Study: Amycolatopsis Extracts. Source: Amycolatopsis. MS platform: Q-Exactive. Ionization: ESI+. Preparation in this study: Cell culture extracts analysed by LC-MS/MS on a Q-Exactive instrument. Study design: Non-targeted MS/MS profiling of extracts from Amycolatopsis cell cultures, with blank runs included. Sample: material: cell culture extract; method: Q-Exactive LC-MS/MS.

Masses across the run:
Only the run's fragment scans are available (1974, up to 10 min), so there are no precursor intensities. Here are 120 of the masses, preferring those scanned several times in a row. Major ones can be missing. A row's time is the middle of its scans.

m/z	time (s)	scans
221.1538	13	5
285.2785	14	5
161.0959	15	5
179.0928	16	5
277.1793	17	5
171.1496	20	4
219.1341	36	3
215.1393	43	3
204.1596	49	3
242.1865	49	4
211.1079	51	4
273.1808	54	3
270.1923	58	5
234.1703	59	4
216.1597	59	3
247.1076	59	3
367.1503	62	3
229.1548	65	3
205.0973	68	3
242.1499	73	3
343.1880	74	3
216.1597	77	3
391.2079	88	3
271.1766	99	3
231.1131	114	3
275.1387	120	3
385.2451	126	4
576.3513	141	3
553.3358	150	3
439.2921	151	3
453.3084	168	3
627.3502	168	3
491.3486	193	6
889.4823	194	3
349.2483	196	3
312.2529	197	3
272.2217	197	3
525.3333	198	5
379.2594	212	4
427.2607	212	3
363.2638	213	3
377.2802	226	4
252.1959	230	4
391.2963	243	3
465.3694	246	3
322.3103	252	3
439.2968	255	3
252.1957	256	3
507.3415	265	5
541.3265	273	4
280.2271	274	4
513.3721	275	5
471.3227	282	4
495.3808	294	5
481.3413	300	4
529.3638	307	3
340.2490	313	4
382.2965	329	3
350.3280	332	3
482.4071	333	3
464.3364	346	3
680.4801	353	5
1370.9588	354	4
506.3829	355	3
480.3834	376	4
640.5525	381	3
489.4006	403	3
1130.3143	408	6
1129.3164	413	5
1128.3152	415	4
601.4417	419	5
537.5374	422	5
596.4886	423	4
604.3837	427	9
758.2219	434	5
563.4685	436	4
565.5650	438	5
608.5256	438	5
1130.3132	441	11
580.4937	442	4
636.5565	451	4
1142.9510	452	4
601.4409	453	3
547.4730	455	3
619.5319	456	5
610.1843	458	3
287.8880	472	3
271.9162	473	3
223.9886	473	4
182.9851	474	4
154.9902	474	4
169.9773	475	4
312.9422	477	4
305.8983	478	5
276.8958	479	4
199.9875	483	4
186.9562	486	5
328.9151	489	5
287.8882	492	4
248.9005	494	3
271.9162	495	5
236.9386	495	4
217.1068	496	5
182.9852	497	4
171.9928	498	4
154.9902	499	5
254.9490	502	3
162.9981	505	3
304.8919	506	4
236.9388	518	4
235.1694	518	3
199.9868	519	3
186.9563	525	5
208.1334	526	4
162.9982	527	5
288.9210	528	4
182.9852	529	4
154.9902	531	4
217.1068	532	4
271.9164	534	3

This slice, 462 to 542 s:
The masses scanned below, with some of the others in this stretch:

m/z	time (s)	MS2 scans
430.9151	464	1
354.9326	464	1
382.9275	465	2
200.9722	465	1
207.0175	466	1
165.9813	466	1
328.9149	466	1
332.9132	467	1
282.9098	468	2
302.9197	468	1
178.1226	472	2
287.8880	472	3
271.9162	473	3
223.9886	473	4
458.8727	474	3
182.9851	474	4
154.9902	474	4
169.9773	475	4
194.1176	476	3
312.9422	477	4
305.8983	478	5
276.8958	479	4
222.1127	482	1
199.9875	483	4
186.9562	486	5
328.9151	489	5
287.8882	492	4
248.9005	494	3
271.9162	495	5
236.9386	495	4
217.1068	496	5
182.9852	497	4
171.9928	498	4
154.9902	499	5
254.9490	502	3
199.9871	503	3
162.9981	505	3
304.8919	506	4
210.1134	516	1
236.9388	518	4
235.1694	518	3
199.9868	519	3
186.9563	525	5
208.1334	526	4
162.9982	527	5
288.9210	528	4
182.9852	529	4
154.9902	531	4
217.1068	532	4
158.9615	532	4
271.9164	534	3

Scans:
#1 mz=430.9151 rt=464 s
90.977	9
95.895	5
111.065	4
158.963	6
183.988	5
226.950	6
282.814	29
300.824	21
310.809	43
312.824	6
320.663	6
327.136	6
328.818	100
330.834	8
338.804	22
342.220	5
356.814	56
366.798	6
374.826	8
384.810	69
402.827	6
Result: Likely salt cluster ion. (p = 0.80)

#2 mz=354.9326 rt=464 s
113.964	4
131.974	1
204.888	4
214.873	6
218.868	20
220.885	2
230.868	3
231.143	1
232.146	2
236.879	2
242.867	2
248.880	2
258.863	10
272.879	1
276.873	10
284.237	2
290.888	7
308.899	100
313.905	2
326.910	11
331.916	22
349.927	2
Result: Likely inorganic or metal-containing ion. (p = 0.80)

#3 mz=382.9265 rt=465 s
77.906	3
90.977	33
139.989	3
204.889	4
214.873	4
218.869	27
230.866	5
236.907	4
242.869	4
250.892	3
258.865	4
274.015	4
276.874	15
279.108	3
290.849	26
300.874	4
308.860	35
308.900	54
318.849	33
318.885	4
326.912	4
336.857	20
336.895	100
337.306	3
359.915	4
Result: Likely inorganic or metal-containing ion. (p = 0.80)

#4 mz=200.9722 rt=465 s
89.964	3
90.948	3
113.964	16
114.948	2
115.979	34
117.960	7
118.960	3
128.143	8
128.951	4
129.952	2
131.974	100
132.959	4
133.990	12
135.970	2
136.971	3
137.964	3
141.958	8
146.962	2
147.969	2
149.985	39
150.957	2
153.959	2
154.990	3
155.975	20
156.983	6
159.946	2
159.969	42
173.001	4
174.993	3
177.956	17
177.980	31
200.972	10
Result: Likely inorganic or metal-containing ion. (p = 0.80)

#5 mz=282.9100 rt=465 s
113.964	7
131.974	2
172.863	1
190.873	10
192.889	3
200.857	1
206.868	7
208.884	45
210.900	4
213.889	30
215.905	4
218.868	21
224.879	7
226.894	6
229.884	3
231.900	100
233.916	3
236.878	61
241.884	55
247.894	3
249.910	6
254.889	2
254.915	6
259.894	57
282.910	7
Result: Likely inorganic or metal-containing ion. (p = 0.80)

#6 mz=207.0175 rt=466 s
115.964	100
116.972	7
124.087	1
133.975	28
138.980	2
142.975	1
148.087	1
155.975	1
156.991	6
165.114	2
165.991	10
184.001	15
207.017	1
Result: Likely inorganic or metal-containing ion. A better scan would help confirm this. (p = 0.78)

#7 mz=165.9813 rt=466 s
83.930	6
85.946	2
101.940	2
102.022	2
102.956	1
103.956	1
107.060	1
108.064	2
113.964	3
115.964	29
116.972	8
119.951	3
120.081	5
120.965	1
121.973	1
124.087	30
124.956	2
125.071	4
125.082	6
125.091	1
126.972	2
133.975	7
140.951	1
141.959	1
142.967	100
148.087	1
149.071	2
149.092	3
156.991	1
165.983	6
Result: Likely inorganic or metal-containing ion. (p = 0.80)

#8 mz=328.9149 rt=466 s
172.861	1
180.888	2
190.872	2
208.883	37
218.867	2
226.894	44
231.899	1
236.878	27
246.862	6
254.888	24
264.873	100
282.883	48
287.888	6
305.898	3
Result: Likely inorganic or metal-containing ion. (p = 0.80)

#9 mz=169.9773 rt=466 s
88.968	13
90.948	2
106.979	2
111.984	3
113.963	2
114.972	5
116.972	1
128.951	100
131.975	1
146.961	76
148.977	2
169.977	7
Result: Likely inorganic or metal-containing ion. (p = 0.80)

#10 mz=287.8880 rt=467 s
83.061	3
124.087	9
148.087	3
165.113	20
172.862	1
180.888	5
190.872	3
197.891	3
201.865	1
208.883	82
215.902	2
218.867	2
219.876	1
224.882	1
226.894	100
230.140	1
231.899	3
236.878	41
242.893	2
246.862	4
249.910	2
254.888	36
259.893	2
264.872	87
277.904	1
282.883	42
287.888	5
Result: Likely inorganic or metal-containing ion. (p = 0.80)

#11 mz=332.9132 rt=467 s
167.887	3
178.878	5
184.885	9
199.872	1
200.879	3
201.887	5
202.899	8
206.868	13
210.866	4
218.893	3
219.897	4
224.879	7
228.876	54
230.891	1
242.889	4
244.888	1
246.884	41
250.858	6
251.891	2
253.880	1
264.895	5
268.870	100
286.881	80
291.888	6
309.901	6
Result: Likely inorganic or metal-containing ion. (p = 0.80)

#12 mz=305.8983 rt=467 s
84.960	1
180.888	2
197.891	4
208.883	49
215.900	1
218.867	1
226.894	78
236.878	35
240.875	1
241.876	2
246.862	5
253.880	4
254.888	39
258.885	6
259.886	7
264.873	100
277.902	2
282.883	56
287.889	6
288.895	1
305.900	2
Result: Likely inorganic or metal-containing ion. (p = 0.80)

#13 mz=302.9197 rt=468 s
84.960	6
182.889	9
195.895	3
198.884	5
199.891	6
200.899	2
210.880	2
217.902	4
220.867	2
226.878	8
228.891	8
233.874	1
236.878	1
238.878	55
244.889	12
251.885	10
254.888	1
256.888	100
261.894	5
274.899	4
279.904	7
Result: Likely inorganic or metal-containing ion. (p = 0.80)

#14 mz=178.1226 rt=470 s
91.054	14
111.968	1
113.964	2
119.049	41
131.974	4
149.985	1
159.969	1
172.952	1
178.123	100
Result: Ion formula C11H16NO+; adduct and structure open. (p = 1.00).
Candidates for C11H16NO [M]+, with the chance of each: 12% [(E)-2-(4-hydroxyphenyl)ethenyl]-trimethylazanium, C[N+](C)(C)C=Cc1ccc(O)cc1; 10% trimethyl(phenacyl)azanium, C[N+](C)(C)CC(=O)c1ccccc1; 6% trimethyl-(4-methylbenzoyl)azanium, Cc1ccc(C(=O)[N+](C)(C)C)cc1; 5% (2-formylphenyl)methyl-trimethylazanium, C[N+](C)(C)Cc1ccccc1C=O; 67% not listed
Peak assignments: 178.123 precursor; 119.049 C8H7O+ (loss of C3H9N); 91.054 C7H7+ (loss of C4H9NO)

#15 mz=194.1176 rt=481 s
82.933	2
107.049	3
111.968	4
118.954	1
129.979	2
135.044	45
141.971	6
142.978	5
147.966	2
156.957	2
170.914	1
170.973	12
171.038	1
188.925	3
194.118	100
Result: Ion formula C11H16NO2+; adduct and structure open. (p = 0.99).
Peak assignments: 194.118 precursor; 135.044 C8H7O2+ (loss of C3H9N); 107.049 C7H7O+ (loss of C4H9NO)

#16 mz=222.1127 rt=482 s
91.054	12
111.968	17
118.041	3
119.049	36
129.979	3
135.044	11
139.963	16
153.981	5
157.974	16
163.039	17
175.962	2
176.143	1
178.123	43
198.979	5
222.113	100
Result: Ion formula C12H16NO3+; adduct and structure open. (p = 1.00).
Peak assignments: 222.113 precursor; 178.123 C11H16NO+ (loss of CO2); 163.039 C9H7O3+ (loss of C3H9N); 135.044 C8H7O2+ (loss of C4H9NO); 119.049 C8H7O+ (loss of C4H9NO2); 91.054 C7H7+ (loss of C5H9NO3)

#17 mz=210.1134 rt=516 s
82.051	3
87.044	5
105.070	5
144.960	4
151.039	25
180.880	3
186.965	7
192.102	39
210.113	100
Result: Ion formula C11H16NO3+; adduct and structure open. (p = 1.00).
Peak assignments: 210.113 precursor; 192.102 C11H14NO2+ (loss of H2O); 151.039 C8H7O3+ (loss of C3H9N); 105.070 C8H9+ (loss of C3H7NO3); 87.044 C4H7O2+ (loss of C7H9NO)

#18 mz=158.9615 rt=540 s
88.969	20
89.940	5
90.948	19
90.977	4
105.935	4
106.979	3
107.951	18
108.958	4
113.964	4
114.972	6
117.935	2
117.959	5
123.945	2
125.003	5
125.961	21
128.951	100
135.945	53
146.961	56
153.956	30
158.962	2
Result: Likely salt cluster ion. (p = 0.80)

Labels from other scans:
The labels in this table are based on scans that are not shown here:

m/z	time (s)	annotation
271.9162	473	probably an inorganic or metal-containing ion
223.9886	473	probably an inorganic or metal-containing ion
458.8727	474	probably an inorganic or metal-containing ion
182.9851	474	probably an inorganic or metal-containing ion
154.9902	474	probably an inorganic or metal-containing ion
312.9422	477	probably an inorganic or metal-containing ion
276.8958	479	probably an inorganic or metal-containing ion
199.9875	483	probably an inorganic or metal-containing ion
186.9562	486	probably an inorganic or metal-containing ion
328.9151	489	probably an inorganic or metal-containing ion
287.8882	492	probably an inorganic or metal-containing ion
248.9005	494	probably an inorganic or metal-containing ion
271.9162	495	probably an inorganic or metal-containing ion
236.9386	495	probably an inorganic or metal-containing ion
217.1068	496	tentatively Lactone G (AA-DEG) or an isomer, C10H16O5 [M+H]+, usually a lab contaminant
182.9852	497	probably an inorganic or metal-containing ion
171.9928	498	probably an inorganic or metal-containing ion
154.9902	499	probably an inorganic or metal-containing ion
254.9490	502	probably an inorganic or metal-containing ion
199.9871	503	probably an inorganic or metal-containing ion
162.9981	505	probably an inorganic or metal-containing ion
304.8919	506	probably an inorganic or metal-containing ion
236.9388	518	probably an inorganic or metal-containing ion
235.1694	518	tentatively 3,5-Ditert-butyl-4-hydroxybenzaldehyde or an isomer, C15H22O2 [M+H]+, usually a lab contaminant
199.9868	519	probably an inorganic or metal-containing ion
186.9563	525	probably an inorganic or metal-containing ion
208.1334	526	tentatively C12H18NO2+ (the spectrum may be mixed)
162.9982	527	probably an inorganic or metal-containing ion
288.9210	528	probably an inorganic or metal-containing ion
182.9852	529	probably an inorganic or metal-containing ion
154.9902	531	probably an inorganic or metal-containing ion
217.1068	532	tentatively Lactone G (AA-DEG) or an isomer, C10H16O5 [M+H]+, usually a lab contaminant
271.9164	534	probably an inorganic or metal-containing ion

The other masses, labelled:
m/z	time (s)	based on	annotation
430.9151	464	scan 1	probably a salt cluster ion
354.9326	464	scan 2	probably an inorganic or metal-containing ion
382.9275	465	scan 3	probably an inorganic or metal-containing ion
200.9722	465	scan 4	probably an inorganic or metal-containing ion
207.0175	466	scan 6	probably an inorganic or metal-containing ion
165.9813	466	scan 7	probably an inorganic or metal-containing ion
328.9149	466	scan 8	probably an inorganic or metal-containing ion
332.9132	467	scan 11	probably an inorganic or metal-containing ion
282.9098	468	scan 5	probably an inorganic or metal-containing ion
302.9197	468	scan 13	probably an inorganic or metal-containing ion
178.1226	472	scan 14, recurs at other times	C11H16NO+ (perhaps background, or a peak's tail)
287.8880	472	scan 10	probably an inorganic or metal-containing ion
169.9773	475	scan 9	probably an inorganic or metal-containing ion
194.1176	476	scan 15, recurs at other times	C11H16NO2+ (perhaps background, or a peak's tail)
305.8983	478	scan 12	probably an inorganic or metal-containing ion
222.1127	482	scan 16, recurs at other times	C12H16NO3+ (perhaps background, or a peak's tail)
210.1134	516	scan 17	C11H16NO3+
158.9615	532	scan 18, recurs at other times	probably a salt cluster ion (perhaps background, or a peak's tail)